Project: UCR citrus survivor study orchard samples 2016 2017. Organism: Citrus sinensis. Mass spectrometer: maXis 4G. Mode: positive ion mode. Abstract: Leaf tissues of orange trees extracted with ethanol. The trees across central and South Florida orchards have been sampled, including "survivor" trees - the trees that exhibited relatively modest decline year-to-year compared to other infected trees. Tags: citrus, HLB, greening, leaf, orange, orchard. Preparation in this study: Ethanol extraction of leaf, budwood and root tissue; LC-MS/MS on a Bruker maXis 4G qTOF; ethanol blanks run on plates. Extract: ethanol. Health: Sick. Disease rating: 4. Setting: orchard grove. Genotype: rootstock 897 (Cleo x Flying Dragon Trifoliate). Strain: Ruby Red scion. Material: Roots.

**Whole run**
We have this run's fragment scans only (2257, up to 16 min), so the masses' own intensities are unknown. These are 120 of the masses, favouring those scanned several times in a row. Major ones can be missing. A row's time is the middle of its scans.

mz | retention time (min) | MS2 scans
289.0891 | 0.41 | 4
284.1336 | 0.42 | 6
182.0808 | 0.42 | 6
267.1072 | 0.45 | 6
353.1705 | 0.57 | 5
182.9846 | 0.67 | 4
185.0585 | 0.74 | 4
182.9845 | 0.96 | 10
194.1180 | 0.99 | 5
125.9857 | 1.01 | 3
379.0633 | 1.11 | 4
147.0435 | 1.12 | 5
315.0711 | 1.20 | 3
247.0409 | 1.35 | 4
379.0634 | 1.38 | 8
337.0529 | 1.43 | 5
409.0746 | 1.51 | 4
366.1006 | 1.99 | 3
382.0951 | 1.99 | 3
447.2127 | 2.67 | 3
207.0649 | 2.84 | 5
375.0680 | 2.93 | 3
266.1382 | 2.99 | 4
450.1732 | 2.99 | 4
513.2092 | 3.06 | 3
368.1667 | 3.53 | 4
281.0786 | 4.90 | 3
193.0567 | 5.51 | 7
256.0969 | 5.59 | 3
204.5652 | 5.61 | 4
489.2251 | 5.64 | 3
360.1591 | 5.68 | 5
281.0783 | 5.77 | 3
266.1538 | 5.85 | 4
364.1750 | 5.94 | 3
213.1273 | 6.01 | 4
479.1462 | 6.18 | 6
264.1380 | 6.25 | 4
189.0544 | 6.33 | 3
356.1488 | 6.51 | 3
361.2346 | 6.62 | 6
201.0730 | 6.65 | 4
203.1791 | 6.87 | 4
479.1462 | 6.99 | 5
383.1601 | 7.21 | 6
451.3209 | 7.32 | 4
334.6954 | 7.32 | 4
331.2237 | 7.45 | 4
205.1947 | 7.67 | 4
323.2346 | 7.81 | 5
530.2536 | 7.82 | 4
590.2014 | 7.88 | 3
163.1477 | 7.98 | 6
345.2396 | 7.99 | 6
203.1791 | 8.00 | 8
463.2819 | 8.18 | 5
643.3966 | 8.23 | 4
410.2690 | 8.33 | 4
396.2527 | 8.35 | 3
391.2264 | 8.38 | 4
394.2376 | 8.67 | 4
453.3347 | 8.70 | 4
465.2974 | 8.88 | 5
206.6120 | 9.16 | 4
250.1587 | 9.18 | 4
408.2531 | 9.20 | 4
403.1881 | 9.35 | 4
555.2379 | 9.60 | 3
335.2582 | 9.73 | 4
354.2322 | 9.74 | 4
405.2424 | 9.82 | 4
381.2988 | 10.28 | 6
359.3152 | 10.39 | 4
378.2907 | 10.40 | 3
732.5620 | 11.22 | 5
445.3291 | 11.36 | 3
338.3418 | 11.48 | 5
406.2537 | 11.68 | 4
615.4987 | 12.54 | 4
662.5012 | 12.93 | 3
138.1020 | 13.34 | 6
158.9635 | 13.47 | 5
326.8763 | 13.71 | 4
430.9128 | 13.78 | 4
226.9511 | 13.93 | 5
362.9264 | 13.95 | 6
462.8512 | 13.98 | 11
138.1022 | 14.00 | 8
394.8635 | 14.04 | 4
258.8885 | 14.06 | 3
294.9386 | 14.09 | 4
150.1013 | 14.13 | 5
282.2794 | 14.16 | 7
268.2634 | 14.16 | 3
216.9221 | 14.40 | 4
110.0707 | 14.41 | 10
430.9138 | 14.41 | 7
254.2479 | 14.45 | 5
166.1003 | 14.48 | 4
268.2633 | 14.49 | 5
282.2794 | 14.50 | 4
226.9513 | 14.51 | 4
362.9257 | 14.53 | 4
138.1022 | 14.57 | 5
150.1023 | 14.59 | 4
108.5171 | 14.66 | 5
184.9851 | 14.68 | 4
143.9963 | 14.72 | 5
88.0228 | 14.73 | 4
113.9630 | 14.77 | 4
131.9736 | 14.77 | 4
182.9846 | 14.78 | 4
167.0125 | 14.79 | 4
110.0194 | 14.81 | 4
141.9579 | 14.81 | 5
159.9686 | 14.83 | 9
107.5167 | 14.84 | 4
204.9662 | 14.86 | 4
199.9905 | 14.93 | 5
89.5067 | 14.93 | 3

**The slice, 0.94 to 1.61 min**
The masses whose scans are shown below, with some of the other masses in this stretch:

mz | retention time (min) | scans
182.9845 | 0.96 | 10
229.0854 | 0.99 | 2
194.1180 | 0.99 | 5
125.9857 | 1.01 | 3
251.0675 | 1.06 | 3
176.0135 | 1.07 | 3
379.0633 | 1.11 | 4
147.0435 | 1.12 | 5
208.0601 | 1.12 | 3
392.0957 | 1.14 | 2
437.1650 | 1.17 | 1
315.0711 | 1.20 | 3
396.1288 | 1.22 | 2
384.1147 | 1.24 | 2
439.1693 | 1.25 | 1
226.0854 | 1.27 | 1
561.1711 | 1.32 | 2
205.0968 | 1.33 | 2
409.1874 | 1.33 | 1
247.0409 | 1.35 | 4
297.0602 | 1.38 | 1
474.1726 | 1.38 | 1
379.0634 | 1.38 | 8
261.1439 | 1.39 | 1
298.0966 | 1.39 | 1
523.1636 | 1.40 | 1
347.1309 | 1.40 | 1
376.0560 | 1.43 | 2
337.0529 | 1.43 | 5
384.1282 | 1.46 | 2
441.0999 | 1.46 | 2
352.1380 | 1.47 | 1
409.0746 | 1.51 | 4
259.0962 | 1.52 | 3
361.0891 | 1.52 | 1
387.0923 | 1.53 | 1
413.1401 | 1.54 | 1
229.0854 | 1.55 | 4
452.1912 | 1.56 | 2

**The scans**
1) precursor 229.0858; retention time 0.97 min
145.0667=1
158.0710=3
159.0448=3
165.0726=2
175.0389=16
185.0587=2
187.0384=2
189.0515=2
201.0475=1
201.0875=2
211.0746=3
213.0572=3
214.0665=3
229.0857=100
C14H13O3+; most likely C14H12O3 as [M+H]+. No structure assigned.
Peak assignments: 229.0857 C14H13O3+ precursor; 211.0746 C14H11O2+; 187.0384 C11H7O3+; 185.0587 C12H9O2+; 175.0389 C10H7O3+; 159.0448 C10H7O2+
Ranked candidates for C14H12O3 [M+H]+: Seselin, CC1(C)C=Cc2c(ccc3ccc(=O)oc23)O1 (0.18); Xanthyletin, CC1(C)C=Cc2cc3ccc(=O)oc3cc2O1 (0.11); something else (0.71)

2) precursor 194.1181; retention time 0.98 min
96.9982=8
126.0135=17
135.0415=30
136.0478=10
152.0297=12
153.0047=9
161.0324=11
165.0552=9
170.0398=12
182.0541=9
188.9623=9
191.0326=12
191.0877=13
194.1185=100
Tentative composition C11H16NO2+. This scan alone may not settle the call. Some main peaks are unassigned, so the spectrum may be mixed.

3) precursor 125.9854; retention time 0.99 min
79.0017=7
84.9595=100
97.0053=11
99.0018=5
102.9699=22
Reads as calcium adduct ion (CaC3H4NO2+). This scan alone may not settle the call.

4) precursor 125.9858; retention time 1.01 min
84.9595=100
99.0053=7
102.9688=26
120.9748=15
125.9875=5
Reads as calcium adduct ion (CaC3H4NO2+). This scan alone may not settle the call.

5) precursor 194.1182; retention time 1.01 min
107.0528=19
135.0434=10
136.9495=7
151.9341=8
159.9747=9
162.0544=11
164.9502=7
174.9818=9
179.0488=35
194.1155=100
Tentative composition C11H16NO2+. This scan alone may not settle the call.

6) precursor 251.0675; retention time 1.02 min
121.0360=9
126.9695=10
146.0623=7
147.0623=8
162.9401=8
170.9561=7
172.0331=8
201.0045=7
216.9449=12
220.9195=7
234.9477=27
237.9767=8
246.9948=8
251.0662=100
Tentative composition C14H12NaO3+. Another ion of the same compound would help confirm this.

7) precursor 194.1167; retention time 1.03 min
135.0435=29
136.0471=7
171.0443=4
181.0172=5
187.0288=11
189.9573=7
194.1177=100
Tentative composition C11H16NO2+.

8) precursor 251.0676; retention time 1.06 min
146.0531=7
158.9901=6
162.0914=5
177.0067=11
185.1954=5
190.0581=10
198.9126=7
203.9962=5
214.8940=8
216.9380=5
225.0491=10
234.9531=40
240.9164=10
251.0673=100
Tentative composition C14H12NaO3+. Another ion of the same compound would help confirm this.

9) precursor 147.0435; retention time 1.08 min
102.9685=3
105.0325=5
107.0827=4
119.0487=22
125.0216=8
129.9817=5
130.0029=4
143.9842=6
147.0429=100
Tentative composition C9H7O2+.

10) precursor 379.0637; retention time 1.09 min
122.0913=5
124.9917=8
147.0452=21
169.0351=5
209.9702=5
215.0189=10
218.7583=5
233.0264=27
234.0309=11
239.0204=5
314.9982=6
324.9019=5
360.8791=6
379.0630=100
Tentative composition C15H16NaO10+.

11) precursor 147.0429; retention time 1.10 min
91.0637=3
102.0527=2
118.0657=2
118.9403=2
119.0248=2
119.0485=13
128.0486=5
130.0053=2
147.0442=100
Tentative composition C9H7O2+.

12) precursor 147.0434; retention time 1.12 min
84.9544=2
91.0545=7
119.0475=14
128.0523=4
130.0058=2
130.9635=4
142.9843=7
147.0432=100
Composition C9H7O2+; not identified further.
Peak assignments: 147.0432 C9H7O2+ precursor; 119.0475 C8H7O+; 91.0545 C7H7+

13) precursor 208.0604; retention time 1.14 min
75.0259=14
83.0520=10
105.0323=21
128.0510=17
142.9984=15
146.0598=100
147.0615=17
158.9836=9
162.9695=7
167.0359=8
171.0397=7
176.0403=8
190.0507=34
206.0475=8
C10H10NO4+; most likely C10H9NO4 as [M+H]+. No structure assigned.
Peak assignments: 190.0507 C10H8NO3+; 146.0598 C9H8NO+; 105.0323 C7H5O+

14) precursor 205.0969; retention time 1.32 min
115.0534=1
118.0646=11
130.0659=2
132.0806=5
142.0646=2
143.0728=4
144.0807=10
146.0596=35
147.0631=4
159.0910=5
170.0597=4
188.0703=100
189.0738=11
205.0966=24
[M+H]+, C11H12N2O2, NC(Cc1c[nH]c2ccccc12)C(=O)O, Tryptophan [level 2] The spectrum does not separate it from O=C(O)CNCc1c[nH]c2ccccc12. Class: Organoheterocyclic compounds / Indoles and derivatives.
Peak assignments: 205.0966 C11H13N2O2+ precursor; 188.0703 C11H10NO2+; 170.0597 C11H8NO+; 159.0910 C10H11N2+; 146.0596 C9H8NO+; 144.0807 C10H10N+; 142.0646 C10H8N+; 132.0806 C9H10N+; 130.0659 C9H8N+; 118.0646 C8H8N+; 115.0534 C9H7+

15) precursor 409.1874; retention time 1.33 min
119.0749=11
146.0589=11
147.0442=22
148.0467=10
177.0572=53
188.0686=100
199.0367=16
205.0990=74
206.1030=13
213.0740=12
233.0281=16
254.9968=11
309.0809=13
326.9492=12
Elutes with scan 14, and the two masses fit one molecule, C11H12N2O2, as [M+H]+ there and [2M+H]+ here. That would make the ion C22H25N4O4+.
Peak assignments: 233.0281 C9H5N4O4+; 205.0990 C16H13+; 147.0442 C9H7O2+; 146.0589 C9H8NO+

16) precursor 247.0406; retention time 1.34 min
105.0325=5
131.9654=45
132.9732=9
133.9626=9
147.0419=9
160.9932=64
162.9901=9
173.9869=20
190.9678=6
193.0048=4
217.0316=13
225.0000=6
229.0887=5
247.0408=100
[M+H]+ of C8H11ClN4OS; best candidate, uncertain: Thiamethoxam desnitro, CN1COCN(Cc2cnc(Cl)s2)C1=N. Likely class: Azoles.
Peak assignments: 247.0408 C8H12ClN4OS+ precursor; 217.0316 C7H10ClN4S+; 173.9869 C5H5ClN3S+; 160.9932 C5H6ClN2S+; 147.0419 C4H8ClN4+; 131.9654 C4H3ClNS+
Ranked candidates for C8H11ClN4OS [M+H]+: Thiamethoxam desnitro, CN1COCN(Cc2cnc(Cl)s2)C1=N (0.60); something else (0.40)

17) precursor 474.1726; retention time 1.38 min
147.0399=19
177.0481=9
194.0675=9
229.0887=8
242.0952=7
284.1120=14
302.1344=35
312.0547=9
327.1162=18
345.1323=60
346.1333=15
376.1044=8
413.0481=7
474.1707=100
[M+H]+ of C20H23N7O7; best candidate, uncertain: Folinic acid, Nc1nc(=O)c2c([nH]1)NCC(CNc1ccc(C(=O)NC(CCC(=O)O)C(=O)O)cc1)N2C=O. Likely class: Carboxylic acids and derivatives. This scan alone may not settle the call.
Peak assignments: 474.1707 C20H24N7O7+ precursor; 376.1044 C19H14N5O4+; 312.0547 C10H10N5O7+; 194.0675 C7H8N5O2+
Ranked candidates for C20H23N7O7 [M+H]+: Folinic acid, Nc1nc(=O)c2c([nH]1)NCC(CNc1ccc(C(=O)NC(CCC(=O)O)C(=O)O)cc1)N2C=O (0.68); CN1C(=O)c2nc(N)nc(=O)n2CC1CNc1ccc(C(=O)NC(CCC(=O)O)C(=O)O)cc1 (0.04); 10-Formyltetrahydrofolate, Nc1nc2c(c(=O)[nH]1)NC(CN(C=O)c1ccc(C(=O)NC(CCC(=O)O)C(=O)O)cc1)CN2 (0.03); something else (0.25)

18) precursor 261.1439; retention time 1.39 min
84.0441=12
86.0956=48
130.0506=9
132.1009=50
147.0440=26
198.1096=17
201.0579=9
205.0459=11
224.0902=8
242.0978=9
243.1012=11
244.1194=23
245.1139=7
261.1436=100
[M+H]+ of C11H20N2O5; a weak lead is gamma-Glutamylleucine, CC(C)CC(NC(=O)CCC(N)C(=O)O)C(=O)O or something close to it. Likely class: Carboxylic acids and derivatives.
Peak assignments: 261.1436 C11H21N2O5+ precursor; 245.1139 C10H17N2O5+; 147.0440 C9H7O2+; 132.1009 C6H14NO2+; 130.0506 C5H8NO3+; 86.0956 C5H12N+; 84.0441 C4H6NO+
Ranked candidates for C11H20N2O5 [M+H]+: gamma-Glutamylleucine, CC(C)CC(NC(=O)CCC(N)C(=O)O)C(=O)O (0.31); gamma-Glu-Ile, CCC(C)C(NC(=O)CCC(N)C(=O)O)C(=O)O (0.26); 2-[[(4S)-4-amino-4-carboxybutanoyl]amino]hexanoic acid, CCCCC(NC(=O)CCC(N)C(=O)O)C(=O)O (0.06); something else (0.37)

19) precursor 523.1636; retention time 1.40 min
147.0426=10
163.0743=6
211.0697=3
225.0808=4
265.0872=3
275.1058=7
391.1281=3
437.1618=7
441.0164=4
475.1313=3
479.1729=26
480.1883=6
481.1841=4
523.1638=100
Tentative composition C19H32NaO15+. Another ion of the same compound would help confirm this.
Peak assignments: 523.1638 C19H32NaO15+ precursor; 479.1729 C18H32NaO13+; 437.1618 C16H30NaO12+; 163.0743 C10H11O2+

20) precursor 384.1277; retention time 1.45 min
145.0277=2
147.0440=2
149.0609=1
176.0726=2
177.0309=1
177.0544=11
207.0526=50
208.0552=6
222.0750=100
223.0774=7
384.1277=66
C17H22NO9+; most likely C17H21NO9 as [M+H]+. No structure assigned.
Peak assignments: 384.1277 C17H22NO9+ precursor; 222.0750 C11H12NO4+; 177.0544 C10H9O3+

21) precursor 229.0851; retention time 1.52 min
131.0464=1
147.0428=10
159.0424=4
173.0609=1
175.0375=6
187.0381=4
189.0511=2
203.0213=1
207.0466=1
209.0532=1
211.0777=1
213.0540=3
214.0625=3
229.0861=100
Composition C14H13O3+; not identified further. Likely class: Coumarins and derivatives.
Peak assignments: 229.0861 C14H13O3+ precursor; 213.0540 C13H9O3+; 187.0381 C11H7O3+; 175.0375 C10H7O3+; 159.0424 C10H7O2+; 147.0428 C9H7O2+
Ranked candidates for C14H12O3 [M+H]+: 2-prop-1-en-2-yl-2,3-dihydrofuro[2,3-g]chromen-6-one, C=C(C)C1Cc2cc3oc(=O)ccc3cc2O1 (0.11); angenomalin, C=C(C)C1Cc2c(ccc3ccc(=O)oc23)O1 (0.11); something else (0.78)

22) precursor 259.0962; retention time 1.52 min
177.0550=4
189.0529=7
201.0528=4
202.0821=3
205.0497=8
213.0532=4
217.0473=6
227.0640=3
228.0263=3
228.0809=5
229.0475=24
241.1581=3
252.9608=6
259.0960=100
Composition C15H15O4+; not identified further.
Peak assignments: 259.0960 C15H15O4+ precursor; 229.0475 C13H9O4+; 217.0473 C12H9O4+; 213.0532 C13H9O3+; 205.0497 C11H9O4+; 201.0528 C12H9O3+; 189.0529 C11H9O3+; 177.0550 C10H9O3+
Ranked candidates for C15H14O4 [M+H]+: 5-Methoxyseselin, COc1cc2c(c3oc(=O)ccc13)C=CC(C)(C)O2 (0.10); 4-methoxy-8,8-dimethylpyrano[2,3-f]chromen-2-one, COc1cc(=O)oc2c3c(ccc12)OC(C)(C)C=C3 (0.07); Alloxanthoxyletin, COc1cc2oc(=O)ccc2c2c1C=CC(C)(C)O2 (0.05); something else (0.78)

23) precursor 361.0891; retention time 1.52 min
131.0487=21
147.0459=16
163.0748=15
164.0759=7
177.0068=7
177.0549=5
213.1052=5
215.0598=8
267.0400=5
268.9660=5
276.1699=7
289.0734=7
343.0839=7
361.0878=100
Composition C16H18NaO8+; not identified further. This scan alone may not settle the call.

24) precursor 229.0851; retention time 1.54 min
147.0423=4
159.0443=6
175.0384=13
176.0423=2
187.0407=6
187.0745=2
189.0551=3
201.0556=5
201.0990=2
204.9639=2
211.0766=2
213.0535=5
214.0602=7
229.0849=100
Composition C14H13O3+; not identified further.
Peak assignments: 229.0849 C14H13O3+ precursor; 213.0535 C13H9O3+; 201.0556 C12H9O3+; 189.0551 C11H9O3+; 187.0745 C12H11O2+; 175.0384 C10H7O3+; 159.0443 C10H7O2+; 147.0423 C9H7O2+

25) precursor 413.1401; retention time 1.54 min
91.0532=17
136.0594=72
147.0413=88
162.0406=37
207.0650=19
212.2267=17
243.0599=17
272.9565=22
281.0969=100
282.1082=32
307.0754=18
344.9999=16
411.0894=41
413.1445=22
Likely N6-Threonylcarbamoyladenosine, CC(O)C(NC(=O)Nc1ncnc2c1ncn2C1OC(CO)C(O)C1O)C(=O)O or a close isomer (C15H20N6O8, [M+H]+).
Peak assignments: 413.1445 C15H21N6O8+ precursor; 282.1082 C12H16N3O5+; 243.0599 C9H11N2O6+; 162.0406 C6H4N5O+; 136.0594 C4H10NO4+; 91.0532 C7H7+
Ranked candidates for C15H20N6O8 [M+H]+: N6-Threonylcarbamoyladenosine, CC(O)C(NC(=O)Nc1ncnc2c1ncn2C1OC(CO)C(O)C1O)C(=O)O (0.43); CC(O)C(NC(=O)Nc1ncnc2c1ncn2C1(CO)OCC(O)C1O)C(=O)O (0.06); CC(O)C(NC(=O)Nc1ncnc2c1ncn2C1(O)COC(CO)C1O)C(=O)O (0.05); something else (0.46)

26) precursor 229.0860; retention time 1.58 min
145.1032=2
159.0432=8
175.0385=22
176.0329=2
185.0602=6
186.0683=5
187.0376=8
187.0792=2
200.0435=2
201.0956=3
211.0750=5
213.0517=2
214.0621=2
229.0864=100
C14H13O3+; most likely C14H12O3 as [M+H]+. No structure assigned.
Peak assignments: 229.0864 C14H13O3+ precursor; 211.0750 C14H11O2+; 187.0376 C11H7O3+; 185.0602 C12H9O2+; 175.0385 C10H7O3+; 159.0432 C10H7O2+
Ranked candidates for C14H12O3 [M+H]+: Seselin, CC1(C)C=Cc2c(ccc3ccc(=O)oc23)O1 (0.18); Xanthyletin, CC1(C)C=Cc2cc3ccc(=O)oc3cc2O1 (0.11); something else (0.71)

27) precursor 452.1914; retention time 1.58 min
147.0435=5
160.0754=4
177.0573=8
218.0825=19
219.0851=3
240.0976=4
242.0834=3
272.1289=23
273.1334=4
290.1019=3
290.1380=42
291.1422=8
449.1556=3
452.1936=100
C22H30NO9+; most likely C22H29NO9 as [M+H]+. No structure assigned. Likely class: Quinolines and derivatives.
Peak assignments: 452.1936 C22H30NO9+ precursor; 290.1380 C16H20NO4+; 290.1019 C15H16NO5+; 272.1289 C16H18NO3+; 160.0754 C10H10NO+; 147.0435 C9H7O2+

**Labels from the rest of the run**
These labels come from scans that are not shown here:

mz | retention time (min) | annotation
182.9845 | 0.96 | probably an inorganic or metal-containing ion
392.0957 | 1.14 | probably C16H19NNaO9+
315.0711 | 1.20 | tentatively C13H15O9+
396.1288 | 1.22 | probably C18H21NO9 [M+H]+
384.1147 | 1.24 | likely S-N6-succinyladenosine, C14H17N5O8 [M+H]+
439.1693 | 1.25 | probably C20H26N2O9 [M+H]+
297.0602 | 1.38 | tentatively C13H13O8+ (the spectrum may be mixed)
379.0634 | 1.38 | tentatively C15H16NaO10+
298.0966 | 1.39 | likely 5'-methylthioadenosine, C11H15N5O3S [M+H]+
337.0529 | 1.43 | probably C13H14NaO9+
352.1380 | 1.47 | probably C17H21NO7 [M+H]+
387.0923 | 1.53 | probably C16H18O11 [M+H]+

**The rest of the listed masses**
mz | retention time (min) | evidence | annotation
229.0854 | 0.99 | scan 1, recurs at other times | probably C14H12O3 [M+H]+ (perhaps background, or a peak's tail)
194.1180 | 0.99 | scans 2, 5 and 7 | tentatively C11H16NO2+ (the spectrum may be mixed)
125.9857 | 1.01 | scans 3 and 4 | probably a calcium adduct ion
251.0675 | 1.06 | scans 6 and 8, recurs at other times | tentatively C14H12NaO3+ (perhaps background, or a peak's tail)
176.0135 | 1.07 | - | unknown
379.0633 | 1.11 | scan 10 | tentatively C15H16NaO10+
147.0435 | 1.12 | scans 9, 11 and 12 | tentatively C9H7O2+
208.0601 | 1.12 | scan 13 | probably C10H9NO4 [M+H]+
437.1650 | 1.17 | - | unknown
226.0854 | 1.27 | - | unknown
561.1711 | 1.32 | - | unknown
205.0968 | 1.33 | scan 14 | putatively Tryptophan or an isomer, C11H12N2O2 [M+H]+
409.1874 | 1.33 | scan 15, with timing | probably [2M+H]+ of the molecule that gives 205.0968 (putatively Tryptophan or an isomer)
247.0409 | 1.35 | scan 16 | tentatively Thiamethoxam desnitro, C8H11ClN4OS [M+H]+
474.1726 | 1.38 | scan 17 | tentatively Folinic acid, C20H23N7O7 [M+H]+
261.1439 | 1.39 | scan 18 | tentatively gamma-Glutamylleucine or an isomer, C11H20N2O5 [M+H]+
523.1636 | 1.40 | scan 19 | tentatively C19H32NaO15+
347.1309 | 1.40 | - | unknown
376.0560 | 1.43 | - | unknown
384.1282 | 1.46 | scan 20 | probably C17H21NO9 [M+H]+
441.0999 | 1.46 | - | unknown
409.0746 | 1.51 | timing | probably [M+Na]+ of the molecule that gives 387.0923 (C16H18O11)
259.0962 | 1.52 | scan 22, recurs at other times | C15H15O4+ (perhaps background, or a peak's tail)
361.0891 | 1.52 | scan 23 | probably C16H18NaO8+
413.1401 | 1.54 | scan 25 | likely N6-Threonylcarbamoyladenosine or an isomer, C15H20N6O8 [M+H]+
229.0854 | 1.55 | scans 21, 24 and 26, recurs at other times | probably C14H12O3 [M+H]+ (perhaps background, or a peak's tail)
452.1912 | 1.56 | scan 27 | probably C22H29NO9 [M+H]+

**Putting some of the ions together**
- At 1.33 min, 2 masses probably come from one molecule, putatively Tryptophan or an isomer (C11H12N2O2): 205.0968 [M+H]+ and 409.1874 [2M+H]+.
- At 1.53 min, 2 masses probably come from one molecule, C16H18O11: 387.0923 [M+H]+ and 409.0746 [M+Na]+.